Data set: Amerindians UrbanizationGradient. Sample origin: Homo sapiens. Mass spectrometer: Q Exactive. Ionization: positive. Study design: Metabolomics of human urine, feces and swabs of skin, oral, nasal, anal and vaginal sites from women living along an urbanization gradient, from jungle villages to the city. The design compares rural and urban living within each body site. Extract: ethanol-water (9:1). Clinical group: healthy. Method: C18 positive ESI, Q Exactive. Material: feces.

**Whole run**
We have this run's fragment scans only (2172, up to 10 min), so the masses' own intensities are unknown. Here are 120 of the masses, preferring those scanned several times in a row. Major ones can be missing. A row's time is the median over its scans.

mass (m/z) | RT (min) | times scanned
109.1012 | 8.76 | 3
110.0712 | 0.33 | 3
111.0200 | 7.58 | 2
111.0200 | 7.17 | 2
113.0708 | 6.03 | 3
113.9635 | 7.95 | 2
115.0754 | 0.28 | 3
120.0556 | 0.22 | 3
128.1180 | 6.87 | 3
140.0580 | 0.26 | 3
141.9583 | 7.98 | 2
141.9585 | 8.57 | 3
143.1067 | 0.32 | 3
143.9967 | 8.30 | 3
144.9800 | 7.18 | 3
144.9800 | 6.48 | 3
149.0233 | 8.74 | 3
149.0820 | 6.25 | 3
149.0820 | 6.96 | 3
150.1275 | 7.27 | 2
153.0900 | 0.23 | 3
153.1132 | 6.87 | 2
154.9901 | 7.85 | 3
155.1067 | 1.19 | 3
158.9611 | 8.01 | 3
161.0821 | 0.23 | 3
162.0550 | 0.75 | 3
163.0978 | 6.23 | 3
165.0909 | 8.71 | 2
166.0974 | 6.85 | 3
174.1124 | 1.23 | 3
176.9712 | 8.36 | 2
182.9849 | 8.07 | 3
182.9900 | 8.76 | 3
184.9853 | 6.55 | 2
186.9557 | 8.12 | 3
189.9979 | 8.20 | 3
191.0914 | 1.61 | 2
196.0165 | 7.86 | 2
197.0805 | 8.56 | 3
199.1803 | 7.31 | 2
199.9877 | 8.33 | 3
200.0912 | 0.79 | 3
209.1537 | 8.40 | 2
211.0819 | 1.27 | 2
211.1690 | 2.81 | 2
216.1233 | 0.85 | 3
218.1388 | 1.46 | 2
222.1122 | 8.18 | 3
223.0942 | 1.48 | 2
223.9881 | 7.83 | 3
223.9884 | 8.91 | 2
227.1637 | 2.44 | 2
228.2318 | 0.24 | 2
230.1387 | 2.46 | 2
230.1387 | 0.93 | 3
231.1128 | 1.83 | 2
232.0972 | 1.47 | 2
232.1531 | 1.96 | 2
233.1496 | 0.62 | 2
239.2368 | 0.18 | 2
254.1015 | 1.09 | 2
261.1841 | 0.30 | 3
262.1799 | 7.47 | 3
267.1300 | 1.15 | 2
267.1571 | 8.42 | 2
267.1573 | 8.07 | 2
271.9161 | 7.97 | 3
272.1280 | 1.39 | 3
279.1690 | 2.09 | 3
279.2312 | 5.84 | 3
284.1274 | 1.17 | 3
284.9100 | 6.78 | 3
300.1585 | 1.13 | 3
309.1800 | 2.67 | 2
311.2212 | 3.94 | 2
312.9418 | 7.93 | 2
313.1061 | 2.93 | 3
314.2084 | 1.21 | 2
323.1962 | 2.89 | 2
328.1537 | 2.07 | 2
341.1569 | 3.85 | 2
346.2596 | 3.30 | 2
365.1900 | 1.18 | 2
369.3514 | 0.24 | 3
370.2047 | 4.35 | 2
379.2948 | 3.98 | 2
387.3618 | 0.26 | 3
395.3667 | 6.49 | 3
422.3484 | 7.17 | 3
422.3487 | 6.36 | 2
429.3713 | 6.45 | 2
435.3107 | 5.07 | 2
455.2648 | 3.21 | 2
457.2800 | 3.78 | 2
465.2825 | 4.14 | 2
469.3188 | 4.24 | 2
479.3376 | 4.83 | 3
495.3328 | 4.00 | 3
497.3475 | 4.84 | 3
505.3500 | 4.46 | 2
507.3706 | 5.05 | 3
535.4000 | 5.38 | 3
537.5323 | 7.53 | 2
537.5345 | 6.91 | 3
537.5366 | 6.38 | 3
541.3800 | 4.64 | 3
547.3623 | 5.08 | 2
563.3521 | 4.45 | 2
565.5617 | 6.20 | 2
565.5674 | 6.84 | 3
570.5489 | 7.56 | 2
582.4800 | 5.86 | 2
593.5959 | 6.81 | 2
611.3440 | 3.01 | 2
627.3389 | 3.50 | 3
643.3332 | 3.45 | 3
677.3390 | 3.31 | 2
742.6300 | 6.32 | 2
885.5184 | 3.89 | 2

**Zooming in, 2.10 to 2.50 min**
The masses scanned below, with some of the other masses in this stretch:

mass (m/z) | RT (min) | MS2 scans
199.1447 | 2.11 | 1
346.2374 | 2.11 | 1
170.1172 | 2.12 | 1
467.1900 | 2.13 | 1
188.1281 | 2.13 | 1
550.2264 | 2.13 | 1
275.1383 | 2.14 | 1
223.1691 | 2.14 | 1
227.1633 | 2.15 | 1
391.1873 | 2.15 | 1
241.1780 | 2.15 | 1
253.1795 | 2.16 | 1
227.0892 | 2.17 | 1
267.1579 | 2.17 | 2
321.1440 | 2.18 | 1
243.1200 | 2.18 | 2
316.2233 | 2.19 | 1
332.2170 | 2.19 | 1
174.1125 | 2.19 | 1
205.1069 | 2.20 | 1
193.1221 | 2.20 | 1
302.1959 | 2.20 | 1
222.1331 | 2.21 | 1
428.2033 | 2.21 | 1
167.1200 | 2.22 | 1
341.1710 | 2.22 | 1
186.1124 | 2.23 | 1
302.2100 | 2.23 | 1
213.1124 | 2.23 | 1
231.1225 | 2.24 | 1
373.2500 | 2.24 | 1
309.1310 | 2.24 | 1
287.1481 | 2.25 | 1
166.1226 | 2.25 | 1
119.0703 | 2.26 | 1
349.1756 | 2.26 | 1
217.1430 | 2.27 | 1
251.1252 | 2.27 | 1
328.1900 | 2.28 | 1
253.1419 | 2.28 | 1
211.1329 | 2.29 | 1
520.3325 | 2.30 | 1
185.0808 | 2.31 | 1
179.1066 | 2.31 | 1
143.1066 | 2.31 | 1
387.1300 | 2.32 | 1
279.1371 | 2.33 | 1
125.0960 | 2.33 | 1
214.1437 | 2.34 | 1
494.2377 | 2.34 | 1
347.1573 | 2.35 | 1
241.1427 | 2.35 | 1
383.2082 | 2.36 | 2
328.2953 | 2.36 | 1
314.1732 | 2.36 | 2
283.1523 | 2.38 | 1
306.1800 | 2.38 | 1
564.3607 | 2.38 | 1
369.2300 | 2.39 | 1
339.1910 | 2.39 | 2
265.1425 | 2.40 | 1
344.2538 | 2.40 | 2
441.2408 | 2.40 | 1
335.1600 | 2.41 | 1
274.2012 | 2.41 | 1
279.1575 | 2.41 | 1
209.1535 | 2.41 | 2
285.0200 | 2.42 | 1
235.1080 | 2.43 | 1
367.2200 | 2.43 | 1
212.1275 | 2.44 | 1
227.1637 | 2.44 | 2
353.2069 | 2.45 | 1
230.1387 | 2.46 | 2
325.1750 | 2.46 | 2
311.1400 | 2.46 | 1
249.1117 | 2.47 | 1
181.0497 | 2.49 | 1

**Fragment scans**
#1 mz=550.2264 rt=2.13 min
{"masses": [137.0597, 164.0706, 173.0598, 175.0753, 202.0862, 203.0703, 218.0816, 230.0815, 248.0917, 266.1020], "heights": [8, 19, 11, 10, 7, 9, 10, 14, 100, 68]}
Formula candidates: C27H36NO11+, score 0.27.

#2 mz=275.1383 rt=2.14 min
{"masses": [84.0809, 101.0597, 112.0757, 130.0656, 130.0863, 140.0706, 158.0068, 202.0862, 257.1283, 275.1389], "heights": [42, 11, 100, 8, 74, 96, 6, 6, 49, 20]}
Ion formula C15H19N2O3+; adduct and structure open. Estimated probability 0.98.
Fragment ions: 275.1389 C15H19N2O3+ (precursor) | 257.1283 C15H17N2O2+ | 202.0862 C12H12NO2+ | 140.0706 C7H10NO2+ | 130.0863 C6H12NO2+ | 130.0656 C9H8N+ | 112.0757 C6H10NO+ | 101.0597 C5H9O2+ | 84.0809 C5H10N+

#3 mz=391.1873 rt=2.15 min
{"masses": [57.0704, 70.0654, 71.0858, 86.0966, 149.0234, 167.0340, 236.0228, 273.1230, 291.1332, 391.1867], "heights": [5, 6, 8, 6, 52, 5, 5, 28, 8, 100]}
Fragments with one fitting formula: 86.0966 C5H12N+, 71.0858 C5H11+, 70.0654 C4H8N+, 57.0704 C4H9+. Formula candidates: C20H27N2O6+, score 0.32.

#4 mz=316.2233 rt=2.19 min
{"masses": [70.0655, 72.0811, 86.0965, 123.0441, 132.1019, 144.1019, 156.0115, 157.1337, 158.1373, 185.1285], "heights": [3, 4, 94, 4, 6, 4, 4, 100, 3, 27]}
Ion C15H30N3O4+, likely [M+H]+ of C15H29N3O4; structure open. Estimated probability 0.99.
Candidates for C15H29N3O4 [M+H]+, with the chance of each: Ala-Ile-Ile, CCC(C)C(NC(=O)C(NC(=O)C(C)N)C(C)CC)C(=O)O (0.08) | Ala-Ile-Leu, CCC(C)C(NC(=O)C(C)N)C(=O)NC(CC(C)C)C(=O)O (0.06) | Ala-Leu-Ile, CCC(C)C(NC(=O)C(CC(C)C)NC(=O)C(C)N)C(=O)O (0.05) | Ala-Leu-Leu, CC(C)CC(NC(=O)C(CC(C)C)NC(=O)C(C)N)C(=O)O (0.03) | something else (0.78)
Fragment ions: 185.1285 C9H17N2O2+ | 157.1337 C8H17N2O+ | 132.1019 C6H14NO2+ | 123.0441 C7H7O2+ | 86.0965 C5H12N+ | 72.0811 C4H10N+

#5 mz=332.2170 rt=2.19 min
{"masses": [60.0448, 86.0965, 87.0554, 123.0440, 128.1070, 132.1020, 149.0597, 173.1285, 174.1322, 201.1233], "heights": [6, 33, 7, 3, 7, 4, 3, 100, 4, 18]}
Ion C15H30N3O5+, likely [M+H]+ of C15H29N3O5; structure open. Estimated probability 0.99. Class: Carboxylic acids and derivatives.
Candidates for C15H29N3O5 [M+H]+, with the chance of each: Ser-Ile-Ile, CCC(C)C(NC(=O)C(NC(=O)C(N)CO)C(C)CC)C(=O)O (0.16) | Ser-Ile-Leu, CCC(C)C(NC(=O)C(N)CO)C(=O)NC(CC(C)C)C(=O)O (0.10) | Ser-Leu-Leu, CC(C)CC(NC(=O)C(CC(C)C)NC(=O)C(N)CO)C(=O)O (0.04) | Ser-Leu-Ile, CCC(C)C(NC(=O)C(CC(C)C)NC(=O)C(N)CO)C(=O)O (0.04) | something else (0.66)
Fragment ions: 201.1233 C9H17N2O3+ | 173.1285 C8H17N2O2+ | 128.1070 C7H14NO+ | 87.0554 C3H7N2O+ | 86.0965 C5H12N+ | 60.0448 C2H6NO+

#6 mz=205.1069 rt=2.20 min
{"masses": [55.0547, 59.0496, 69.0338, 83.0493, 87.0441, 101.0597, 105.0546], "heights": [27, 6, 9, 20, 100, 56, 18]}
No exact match. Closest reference: Ethylene glycol diglycidyl ether, C(COCC1CO1)OCC1CO1 ([M+H]+ 175.0965), shifted by +30.0106 (+CH2O). (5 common, 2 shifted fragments) That gives C9H16O5 ([M+H]+). The link is tentative.
Fragment ions: 105.0546 C4H9O3+ | 101.0597 C5H9O2+ | 87.0441 C4H7O2+ | 83.0493 C5H7O+ | 59.0496 C3H7O+ | 55.0547 C4H7+

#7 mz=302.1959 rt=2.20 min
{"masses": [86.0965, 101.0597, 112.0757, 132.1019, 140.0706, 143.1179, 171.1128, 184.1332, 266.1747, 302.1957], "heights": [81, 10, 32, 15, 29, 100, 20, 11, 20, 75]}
Tentative composition C15H28NO5+. A better scan would help confirm this. Estimated probability 0.71.
Fragment ions: 302.1957 C15H28NO5+ (precursor) | 266.1747 C15H24NO3+ | 184.1332 C10H18NO2+ | 140.0706 C7H10NO2+ | 132.1019 C6H14NO2+ | 112.0757 C6H10NO+ | 101.0597 C5H9O2+ | 86.0965 C5H12N+

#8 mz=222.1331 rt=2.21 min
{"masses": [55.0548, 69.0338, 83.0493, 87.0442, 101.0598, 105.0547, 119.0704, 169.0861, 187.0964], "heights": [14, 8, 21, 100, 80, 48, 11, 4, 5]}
Comes out with scan 6, and the two masses fit one molecule, C9H16O5, as [M+H]+ there and [M+NH4]+ here. The ion is then C9H20NO5+.
Candidates for C9H16O5 [M+NH4]+, with the chance of each: 3-(3-hydroxybutanoyloxy)pentanoic acid, CCC(CC(=O)O)OC(=O)CC(C)O (0.10) | 3-(3-hydroxypentanoyloxy)butanoic acid, CCC(O)CC(=O)OC(C)CC(=O)O (0.04) | something else (0.86)
Fragment ions: 187.0964 C9H15O4+ | 119.0704 C5H11O3+ | 105.0547 C4H9O3+ | 101.0598 C5H9O2+ | 87.0442 C4H7O2+ | 83.0493 C5H7O+ | 69.0338 C4H5O+ | 55.0548 C4H7+

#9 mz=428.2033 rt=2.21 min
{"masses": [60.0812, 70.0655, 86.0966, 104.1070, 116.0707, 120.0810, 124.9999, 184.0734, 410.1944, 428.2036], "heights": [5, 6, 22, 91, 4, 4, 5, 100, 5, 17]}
Probably LPC 9:1;O2, C17H34NO9P, as [M+H]+. Estimated probability 0.78.
Fragment ions: 428.2036 C17H35NO9P+ (precursor) | 410.1944 C17H33NO8P+ | 184.0734 C5H15NO4P+ | 124.9999 C2H6O4P+ | 116.0707 C5H10NO2+ | 104.1070 C5H14NO+ | 86.0966 C5H12N+ | 70.0655 C4H8N+ | 60.0812 C3H10N+

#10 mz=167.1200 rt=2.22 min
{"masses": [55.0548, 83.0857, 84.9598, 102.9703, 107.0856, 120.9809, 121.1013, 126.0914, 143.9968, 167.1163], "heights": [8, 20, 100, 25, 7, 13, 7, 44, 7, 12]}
Tentative composition C9H15N2O+. Some main peaks are unassigned, so the spectrum may be mixed.

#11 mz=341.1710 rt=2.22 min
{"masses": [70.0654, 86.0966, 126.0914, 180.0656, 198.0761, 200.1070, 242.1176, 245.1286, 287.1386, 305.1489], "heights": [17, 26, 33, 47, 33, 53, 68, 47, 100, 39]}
Ion C16H25N2O6+, likely [M+H]+ of C16H24N2O6; structure open. Estimated probability 0.76.
Fragment ions: 305.1489 C16H21N2O4+ | 287.1386 C16H19N2O3+ | 245.1286 C14H17N2O2+ | 242.1176 C15H16NO2+ | 200.1070 C13H14NO+ | 198.0761 C9H12NO4+ | 180.0656 C9H10NO3+ | 126.0914 C7H12NO+ | 86.0966 C5H12N+ | 70.0654 C4H8N+

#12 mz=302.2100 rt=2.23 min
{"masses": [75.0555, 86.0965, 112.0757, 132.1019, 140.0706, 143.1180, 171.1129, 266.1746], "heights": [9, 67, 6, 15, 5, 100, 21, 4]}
Fragments with one fitting formula: 132.1019 C6H14NO2+, 112.0757 C6H10NO+, 86.0965 C5H12N+, 75.0555 C2H7N2O+.

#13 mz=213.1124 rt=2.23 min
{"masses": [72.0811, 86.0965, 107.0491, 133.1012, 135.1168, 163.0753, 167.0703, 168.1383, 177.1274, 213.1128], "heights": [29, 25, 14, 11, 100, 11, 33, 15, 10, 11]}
Precursor loses C2H6O to 167.0703. Fragments with one fitting formula: 135.1168 C10H15+, 133.1012 C10H13+, 107.0491 C7H7O+, 72.0811 C4H10N+.

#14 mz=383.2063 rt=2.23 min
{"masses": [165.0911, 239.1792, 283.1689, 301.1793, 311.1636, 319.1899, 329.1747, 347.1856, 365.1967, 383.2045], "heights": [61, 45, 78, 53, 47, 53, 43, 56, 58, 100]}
Level 4: C20H31O7+.
Fragment ions: 383.2045 C20H31O7+ (precursor) | 365.1967 C20H29O6+ | 347.1856 C20H27O5+ | 329.1747 C20H25O4+ | 319.1899 C19H27O4+ | 311.1636 C20H23O3+ | 301.1793 C19H25O3+ | 283.1689 C19H23O2+ | 239.1792 C18H23+ | 165.0911 C10H13O2+

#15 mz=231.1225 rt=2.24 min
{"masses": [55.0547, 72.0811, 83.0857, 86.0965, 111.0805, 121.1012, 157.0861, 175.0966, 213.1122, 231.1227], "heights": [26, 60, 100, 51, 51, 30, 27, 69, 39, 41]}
Precursor loses H2O to 213.1122. Fragments with one fitting formula: 157.0861 C8H13O3+, 121.1012 C9H13+, 111.0805 C7H11O+, 86.0965 C5H12N+, 83.0857 C6H11+, 72.0811 C4H10N+, 55.0547 C4H7+.

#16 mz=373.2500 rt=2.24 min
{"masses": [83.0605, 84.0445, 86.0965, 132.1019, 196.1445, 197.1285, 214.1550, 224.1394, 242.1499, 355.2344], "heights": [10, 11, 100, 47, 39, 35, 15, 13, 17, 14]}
Tentative composition C22H33N2O3+. Estimated probability 0.63.
Fragment ions: 197.1285 C10H17N2O2+ | 132.1019 C6H14NO2+ | 86.0965 C5H12N+ | 84.0445 C4H6NO+ | 83.0605 C4H7N2+

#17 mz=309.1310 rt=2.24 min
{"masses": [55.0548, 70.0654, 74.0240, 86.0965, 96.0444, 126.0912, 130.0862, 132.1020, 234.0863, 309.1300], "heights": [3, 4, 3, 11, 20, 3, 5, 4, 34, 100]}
Fragments with one fitting formula: 132.1020 C6H14NO2+, 130.0862 C6H12NO2+, 126.0912 C7H12NO+, 96.0444 C5H6NO+, 86.0965 C5H12N+, 74.0240 C2H4NO2+, 70.0654 C4H8N+, 55.0548 C4H7+.

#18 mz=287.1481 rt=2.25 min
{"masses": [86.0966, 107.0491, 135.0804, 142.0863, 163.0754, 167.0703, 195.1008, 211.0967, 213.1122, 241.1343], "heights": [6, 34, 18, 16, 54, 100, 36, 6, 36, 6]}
Tentatively COc1cc(CCCO)cc(OC)c1OC(CO)CO (C14H22O6, [M+H]+). Estimated probability 0.65. Class: Benzene and substituted derivatives.
Candidates for C14H22O6 [M+H]+, with the chance of each: COc1cc(CCCO)cc(OC)c1OC(CO)CO (0.65) | something else (0.35)
Fragment ions: 213.1122 C11H17O4+ | 211.0967 C11H15O4+ | 195.1008 C11H15O3+ | 167.0703 C9H11O3+ | 135.0804 C9H11O+ | 107.0491 C7H7O+

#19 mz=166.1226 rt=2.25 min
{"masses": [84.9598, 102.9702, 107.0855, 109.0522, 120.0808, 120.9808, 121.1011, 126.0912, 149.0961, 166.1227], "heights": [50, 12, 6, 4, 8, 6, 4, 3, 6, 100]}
Ion formula C10H16NO+; adduct and structure open.

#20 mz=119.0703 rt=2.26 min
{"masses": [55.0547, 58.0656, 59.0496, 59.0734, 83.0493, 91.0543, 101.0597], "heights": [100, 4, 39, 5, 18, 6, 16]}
Ion C5H11O3+, likely [M+H]+ of C5H10O3; structure open. Estimated probability 0.99.
Candidates for C5H10O3 [M+H]+, with the chance of each: 5-hydroxypentanoic acid, O=C(O)CCCCO (0.35) | 4-Hydroxyisovaleric acid, CC(CO)CC(=O)O (0.08) | 3-Hydroxy-2-methyl-[S-(R,R)]-butanoic acid, CC(O)C(C)C(=O)O (0.03) | something else (0.54)
Fragment ions: 101.0597 C5H9O2+ | 83.0493 C5H7O+ | 59.0496 C3H7O+ | 55.0547 C4H7+

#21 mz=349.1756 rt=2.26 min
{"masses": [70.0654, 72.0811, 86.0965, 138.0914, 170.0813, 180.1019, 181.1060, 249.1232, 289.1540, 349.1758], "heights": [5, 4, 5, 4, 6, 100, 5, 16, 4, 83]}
Ion C18H25N2O5+, likely [M+H]+ of C18H24N2O5; structure open. Estimated probability 0.72.
Fragment ions: 349.1758 C18H25N2O5+ (precursor) | 289.1540 C16H21N2O3+ | 249.1232 C13H17N2O3+ | 180.1019 C10H14NO2+ | 170.0813 C8H12NO3+ | 86.0965 C5H12N+ | 70.0654 C4H8N+

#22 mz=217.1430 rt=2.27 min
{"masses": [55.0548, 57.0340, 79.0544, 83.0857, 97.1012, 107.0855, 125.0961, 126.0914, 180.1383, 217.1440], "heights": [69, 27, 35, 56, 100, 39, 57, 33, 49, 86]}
Fragments with one fitting formula: 125.0961 C8H13O+, 97.1012 C7H13+, 83.0857 C6H11+, 57.0340 C3H5O+, 55.0548 C4H7+.

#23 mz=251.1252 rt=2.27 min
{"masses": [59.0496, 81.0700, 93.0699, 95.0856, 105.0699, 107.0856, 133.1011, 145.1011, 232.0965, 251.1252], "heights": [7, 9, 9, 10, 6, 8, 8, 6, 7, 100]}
A weak lead: FA 12:2;O2, C12H20O4, [M+Na]+. Estimated probability 0.51.
Fragment ions: 251.1252 C12H20NaO4+ (precursor) | 145.1011 C11H13+ | 133.1011 C10H13+ | 107.0856 C8H11+ | 105.0699 C8H9+ | 95.0856 C7H11+ | 93.0699 C7H9+ | 81.0700 C6H9+ | 59.0496 C3H7O+

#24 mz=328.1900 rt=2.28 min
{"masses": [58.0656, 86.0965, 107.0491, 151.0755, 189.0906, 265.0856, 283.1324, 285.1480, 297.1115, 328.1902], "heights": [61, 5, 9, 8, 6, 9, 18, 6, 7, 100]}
Tentatively COc1ccc(CC2c3cc(O)c(OC)cc3CC[N+]2(C)C)cc1 or a related isomer (C20H26NO3, [M]+). Estimated probability 0.59. Class: Isoquinolines and derivatives.
Fragment ions: 328.1902 C20H26NO3+ (precursor) | 285.1480 C18H21O3+ | 283.1324 C18H19O3+ | 189.0906 C12H13O2+ | 151.0755 C9H11O2+ | 107.0491 C7H7O+ | 86.0965 C5H12N+ | 58.0656 C3H8N+

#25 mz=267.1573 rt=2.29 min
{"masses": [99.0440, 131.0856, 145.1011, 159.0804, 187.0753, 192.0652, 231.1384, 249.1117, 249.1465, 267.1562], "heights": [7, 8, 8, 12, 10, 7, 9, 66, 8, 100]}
Precursor loses H2O to 249.1465. Fragments with one fitting formula: 145.1011 C11H13+, 131.0856 C10H11+, 99.0440 C5H7O2+.

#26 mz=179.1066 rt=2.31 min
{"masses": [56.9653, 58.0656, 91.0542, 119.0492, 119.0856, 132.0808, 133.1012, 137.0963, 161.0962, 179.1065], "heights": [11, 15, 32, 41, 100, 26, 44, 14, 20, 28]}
Ion formula C11H15O2+; adduct and structure open. Estimated probability 1.00.
Fragment ions: 179.1065 C11H15O2+ (precursor) | 161.0962 C11H13O+ | 137.0963 C9H13O+ | 133.1012 C10H13+ | 119.0856 C9H11+ | 119.0492 C8H7O+ | 91.0542 C7H7+

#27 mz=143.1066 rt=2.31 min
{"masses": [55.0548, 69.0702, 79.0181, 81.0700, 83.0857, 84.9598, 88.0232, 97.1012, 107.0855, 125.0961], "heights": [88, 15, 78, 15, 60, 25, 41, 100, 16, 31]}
Ion C8H15O2+, likely [M+H]+ of C8H14O2; structure open. Estimated probability 0.84.
Fragment ions: 125.0961 C8H13O+ | 107.0855 C8H11+ | 97.1012 C7H13+ | 83.0857 C6H11+ | 81.0700 C6H9+ | 69.0702 C5H9+ | 55.0548 C4H7+

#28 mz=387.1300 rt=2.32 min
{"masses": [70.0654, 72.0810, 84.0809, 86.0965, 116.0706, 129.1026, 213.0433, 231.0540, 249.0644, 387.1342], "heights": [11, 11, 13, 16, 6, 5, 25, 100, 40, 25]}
Elutes with scan 21, and the two masses fit one molecule, C18H24N2O5, as [M+H]+ there and [M+K]+ here. From this scan alone: Fragments with one fitting formula: 129.1026 C6H13N2O+, 116.0706 C5H10NO2+, 86.0965 C5H12N+, 84.0809 C5H10N+, 72.0810 C4H10N+, 70.0654 C4H8N+.

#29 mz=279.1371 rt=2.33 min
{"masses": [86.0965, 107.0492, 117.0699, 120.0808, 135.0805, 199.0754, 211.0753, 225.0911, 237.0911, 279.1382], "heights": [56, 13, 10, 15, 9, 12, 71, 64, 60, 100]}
Precursor loses C3H6 to 237.0911, C5H8 to 211.0753. Formula candidates: C11H23N2O4S+, score 0.50. Top candidate: [M+H]+ of C11H22N2O4S. Under C11H23N2O4S+: fragment formulas: 237.0911 C8H17N2O4S+, 225.0911 C7H17N2O4S+, 211.0753 C6H15N2O4S+, 199.0754 C5H15N2O4S+, 135.0805 C9H11O+, 120.0808 C8H10N+, 117.0699 C9H9+, 107.0492 C7H7O+, 86.0965 C5H12N+.

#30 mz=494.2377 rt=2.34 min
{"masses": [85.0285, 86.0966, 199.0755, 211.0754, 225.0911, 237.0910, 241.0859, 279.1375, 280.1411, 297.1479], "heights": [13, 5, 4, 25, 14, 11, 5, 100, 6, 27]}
Ion C25H36NO9+, likely [M+NH4]+ of C25H32O9; structure open. Some main peaks are unassigned, so the spectrum may be mixed.

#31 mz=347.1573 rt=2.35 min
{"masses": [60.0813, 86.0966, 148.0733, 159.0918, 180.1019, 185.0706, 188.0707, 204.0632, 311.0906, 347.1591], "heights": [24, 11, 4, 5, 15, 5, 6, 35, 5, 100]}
Tentative composition C16H24N2NaO5+. This ion alone may not settle the call. Estimated probability 0.63.
Fragment ions: 347.1591 C16H24N2NaO5+ (precursor) | 204.0632 C9H11NNaO3+ | 188.0707 C11H10NO2+ | 185.0706 C11H9N2O+ | 180.1019 C10H14NO2+ | 159.0918 C10H11N2+ | 148.0733 C7H11NNaO+ | 86.0966 C5H12N+ | 60.0813 C3H10N+

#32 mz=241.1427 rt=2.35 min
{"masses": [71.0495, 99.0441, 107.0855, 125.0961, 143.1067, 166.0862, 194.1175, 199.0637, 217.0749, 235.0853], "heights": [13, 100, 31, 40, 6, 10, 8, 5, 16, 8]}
Ion C13H21O4+, likely [M+H]+ of C13H20O4; structure open. Estimated probability 0.82.
Candidates for C13H20O4 [M+H]+, with the chance of each: 6,6-dimethylundecane-2,5,7,10-tetrone, CC(=O)CCC(=O)C(C)(C)C(=O)CCC(C)=O (in silico) (0.13) | tridecane-2,5,9,12-tetrone, CC(=O)CCC(=O)CCCC(=O)CCC(C)=O (0.08) | CC12CCC3(OO1)C(C)(C)CCC(=O)C3(C)O2 (0.03) | something else (0.76)
Fragment ions: 143.1067 C8H15O2+ | 125.0961 C8H13O+ | 107.0855 C8H11+ | 99.0441 C5H7O2+ | 71.0495 C4H7O+

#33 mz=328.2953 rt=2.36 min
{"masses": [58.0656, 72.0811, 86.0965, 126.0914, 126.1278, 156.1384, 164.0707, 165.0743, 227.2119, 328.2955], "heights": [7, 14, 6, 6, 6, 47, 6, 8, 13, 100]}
Fragments with one fitting formula: 156.1384 C9H18NO+, 126.1278 C8H16N+, 126.0914 C7H12NO+, 86.0965 C5H12N+, 72.0811 C4H10N+, 58.0656 C3H8N+. Formula candidates: C18H38N3O2+, score 0.21.

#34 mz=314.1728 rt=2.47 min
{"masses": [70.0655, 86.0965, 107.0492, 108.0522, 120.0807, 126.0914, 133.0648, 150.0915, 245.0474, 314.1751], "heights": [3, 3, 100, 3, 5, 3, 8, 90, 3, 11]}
Ion formula C19H24NO3+; adduct and structure open. Estimated probability 1.00.
Fragment ions: 314.1751 C19H24NO3+ (precursor) | 150.0915 C9H12NO+ | 133.0648 C9H9O+ | 120.0807 C8H10N+ | 107.0492 C7H7O+

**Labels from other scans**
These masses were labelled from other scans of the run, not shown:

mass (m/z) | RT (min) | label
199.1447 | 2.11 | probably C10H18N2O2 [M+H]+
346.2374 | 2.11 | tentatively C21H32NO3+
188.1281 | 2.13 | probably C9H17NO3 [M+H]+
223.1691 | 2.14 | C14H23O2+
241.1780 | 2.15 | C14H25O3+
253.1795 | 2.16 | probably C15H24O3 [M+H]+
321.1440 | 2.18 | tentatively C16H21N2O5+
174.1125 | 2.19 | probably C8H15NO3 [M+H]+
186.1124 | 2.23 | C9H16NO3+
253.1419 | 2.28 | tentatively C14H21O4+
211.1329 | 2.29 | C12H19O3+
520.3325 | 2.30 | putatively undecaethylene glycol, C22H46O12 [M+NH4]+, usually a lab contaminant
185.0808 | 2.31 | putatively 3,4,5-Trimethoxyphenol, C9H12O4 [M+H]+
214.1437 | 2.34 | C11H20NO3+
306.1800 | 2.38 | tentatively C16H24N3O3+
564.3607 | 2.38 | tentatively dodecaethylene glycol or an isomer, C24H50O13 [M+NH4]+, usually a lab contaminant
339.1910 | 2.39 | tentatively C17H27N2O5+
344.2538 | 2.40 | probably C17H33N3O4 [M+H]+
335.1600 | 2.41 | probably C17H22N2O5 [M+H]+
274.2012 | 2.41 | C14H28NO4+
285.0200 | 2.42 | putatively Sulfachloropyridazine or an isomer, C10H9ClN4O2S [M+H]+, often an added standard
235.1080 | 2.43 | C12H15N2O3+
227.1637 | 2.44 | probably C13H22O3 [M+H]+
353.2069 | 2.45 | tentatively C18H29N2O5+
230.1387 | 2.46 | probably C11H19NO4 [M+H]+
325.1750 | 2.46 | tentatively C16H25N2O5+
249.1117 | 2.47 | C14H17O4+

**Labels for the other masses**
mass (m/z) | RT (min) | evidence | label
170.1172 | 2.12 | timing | probably [M+H-H2O]+ of the molecule that gives 188.1281 (C9H17NO3)
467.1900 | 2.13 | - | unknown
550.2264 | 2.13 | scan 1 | unknown
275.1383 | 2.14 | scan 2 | C15H19N2O3+
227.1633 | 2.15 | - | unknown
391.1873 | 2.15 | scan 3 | unknown
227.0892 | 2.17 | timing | probably [M+Na]+ of the molecule that gives 205.1069 (C9H16O5)
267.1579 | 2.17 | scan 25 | unknown
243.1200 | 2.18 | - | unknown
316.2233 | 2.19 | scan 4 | probably C15H29N3O4 [M+H]+
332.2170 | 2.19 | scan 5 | probably C15H29N3O5 [M+H]+
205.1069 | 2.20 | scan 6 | probably C9H16O5 [M+H]+
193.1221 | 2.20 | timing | probably [M+H-2H2O]+ of the molecule that gives 251.1252 (tentatively FA 12:2;O2)
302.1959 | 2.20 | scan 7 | tentatively C15H28NO5+
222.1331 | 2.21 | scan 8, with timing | probably [M+NH4]+ of the molecule that gives 205.1069 (C9H16O5)
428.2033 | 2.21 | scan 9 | likely LPC 9:1;O2, C17H34NO9P [M+H]+
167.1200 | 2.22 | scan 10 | tentatively C9H15N2O+ (the spectrum may be mixed)
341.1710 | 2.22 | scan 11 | probably C16H24N2O6 [M+H]+
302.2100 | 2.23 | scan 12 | unknown
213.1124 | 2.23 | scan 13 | unknown
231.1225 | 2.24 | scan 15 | unknown
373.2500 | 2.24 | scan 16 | tentatively C22H33N2O3+
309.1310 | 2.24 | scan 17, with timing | probably [M+Na]+ of the molecule that gives 287.1481 (tentatively COc1cc(CCCO)cc(OC)c1OC(CO)CO)
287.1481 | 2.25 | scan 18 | tentatively COc1cc(CCCO)cc(OC)c1OC(CO)CO, C14H22O6 [M+H]+
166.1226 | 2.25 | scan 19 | probably C10H16NO+
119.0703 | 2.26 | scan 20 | probably C5H10O3 [M+H]+
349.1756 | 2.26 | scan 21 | probably C18H24N2O5 [M+H]+
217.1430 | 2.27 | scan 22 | unknown
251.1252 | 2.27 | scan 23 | tentatively FA 12:2;O2, C12H20O4 [M+Na]+
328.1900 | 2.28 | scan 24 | tentatively COc1ccc(CC2c3cc(O)c(OC)cc3CC[N+]2(C)C)cc1 or an isomer, C20H26NO3 [M]+
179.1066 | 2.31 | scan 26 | C11H15O2+
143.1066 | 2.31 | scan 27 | probably C8H14O2 [M+H]+
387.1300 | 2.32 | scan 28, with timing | probably [M+K]+ of the molecule that gives 349.1756 (C18H24N2O5)
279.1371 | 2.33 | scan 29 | unknown
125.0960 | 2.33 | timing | probably [M+H-H2O]+ of the molecule that gives 143.1066 (C8H14O2)
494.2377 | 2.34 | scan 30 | probably C25H32O9 [M+NH4]+ (the spectrum may be mixed)
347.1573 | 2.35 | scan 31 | tentatively C16H24N2NaO5+
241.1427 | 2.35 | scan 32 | probably C13H20O4 [M+H]+
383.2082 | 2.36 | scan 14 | C20H31O7+
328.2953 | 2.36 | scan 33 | unknown
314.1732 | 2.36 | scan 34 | C19H24NO3+
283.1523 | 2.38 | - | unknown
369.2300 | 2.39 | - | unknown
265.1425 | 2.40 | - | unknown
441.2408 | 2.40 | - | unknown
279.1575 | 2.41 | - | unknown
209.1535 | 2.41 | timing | probably [M+H-H2O]+ of the molecule that gives 227.1637 (C13H22O3)
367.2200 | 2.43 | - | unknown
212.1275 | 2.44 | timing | probably [M+H-H2O]+ of the molecule that gives 230.1387 (C11H19NO4)
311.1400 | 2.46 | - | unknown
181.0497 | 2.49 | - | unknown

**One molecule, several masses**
- At 2.13 min, 2 masses probably come from one molecule, C9H17NO3: 188.1281 [M+H]+ and 170.1172 [M+H-H2O]+.
- At 2.20 min, 3 masses probably come from one molecule, C9H16O5: 205.1069 [M+H]+, 227.0892 [M+Na]+ and 222.1331 [M+NH4]+.
- At 2.25 min, 2 masses probably come from one molecule, tentatively COc1cc(CCCO)cc(OC)c1OC(CO)CO (C14H22O6): 287.1481 [M+H]+ and 309.1310 [M+Na]+.
- At 2.26 min, 2 masses probably come from one molecule, C18H24N2O5: 349.1756 [M+H]+ and 387.1300 [M+K]+.
- At 2.27 min, 2 masses probably come from one molecule, tentatively FA 12:2;O2 (C12H20O4): 251.1252 [M+Na]+ and 193.1221 [M+H-2H2O]+.
- At 2.31 min, 2 masses probably come from one molecule, C8H14O2: 143.1066 [M+H]+ and 125.0960 [M+H-H2O]+.
- At 2.44 min, 2 masses probably come from one molecule, C13H22O3: 227.1637 [M+H]+ and 209.1535 [M+H-H2O]+.
- At 2.46 min, 2 masses probably come from one molecule, C11H19NO4: 230.1387 [M+H]+ and 212.1275 [M+H-H2O]+.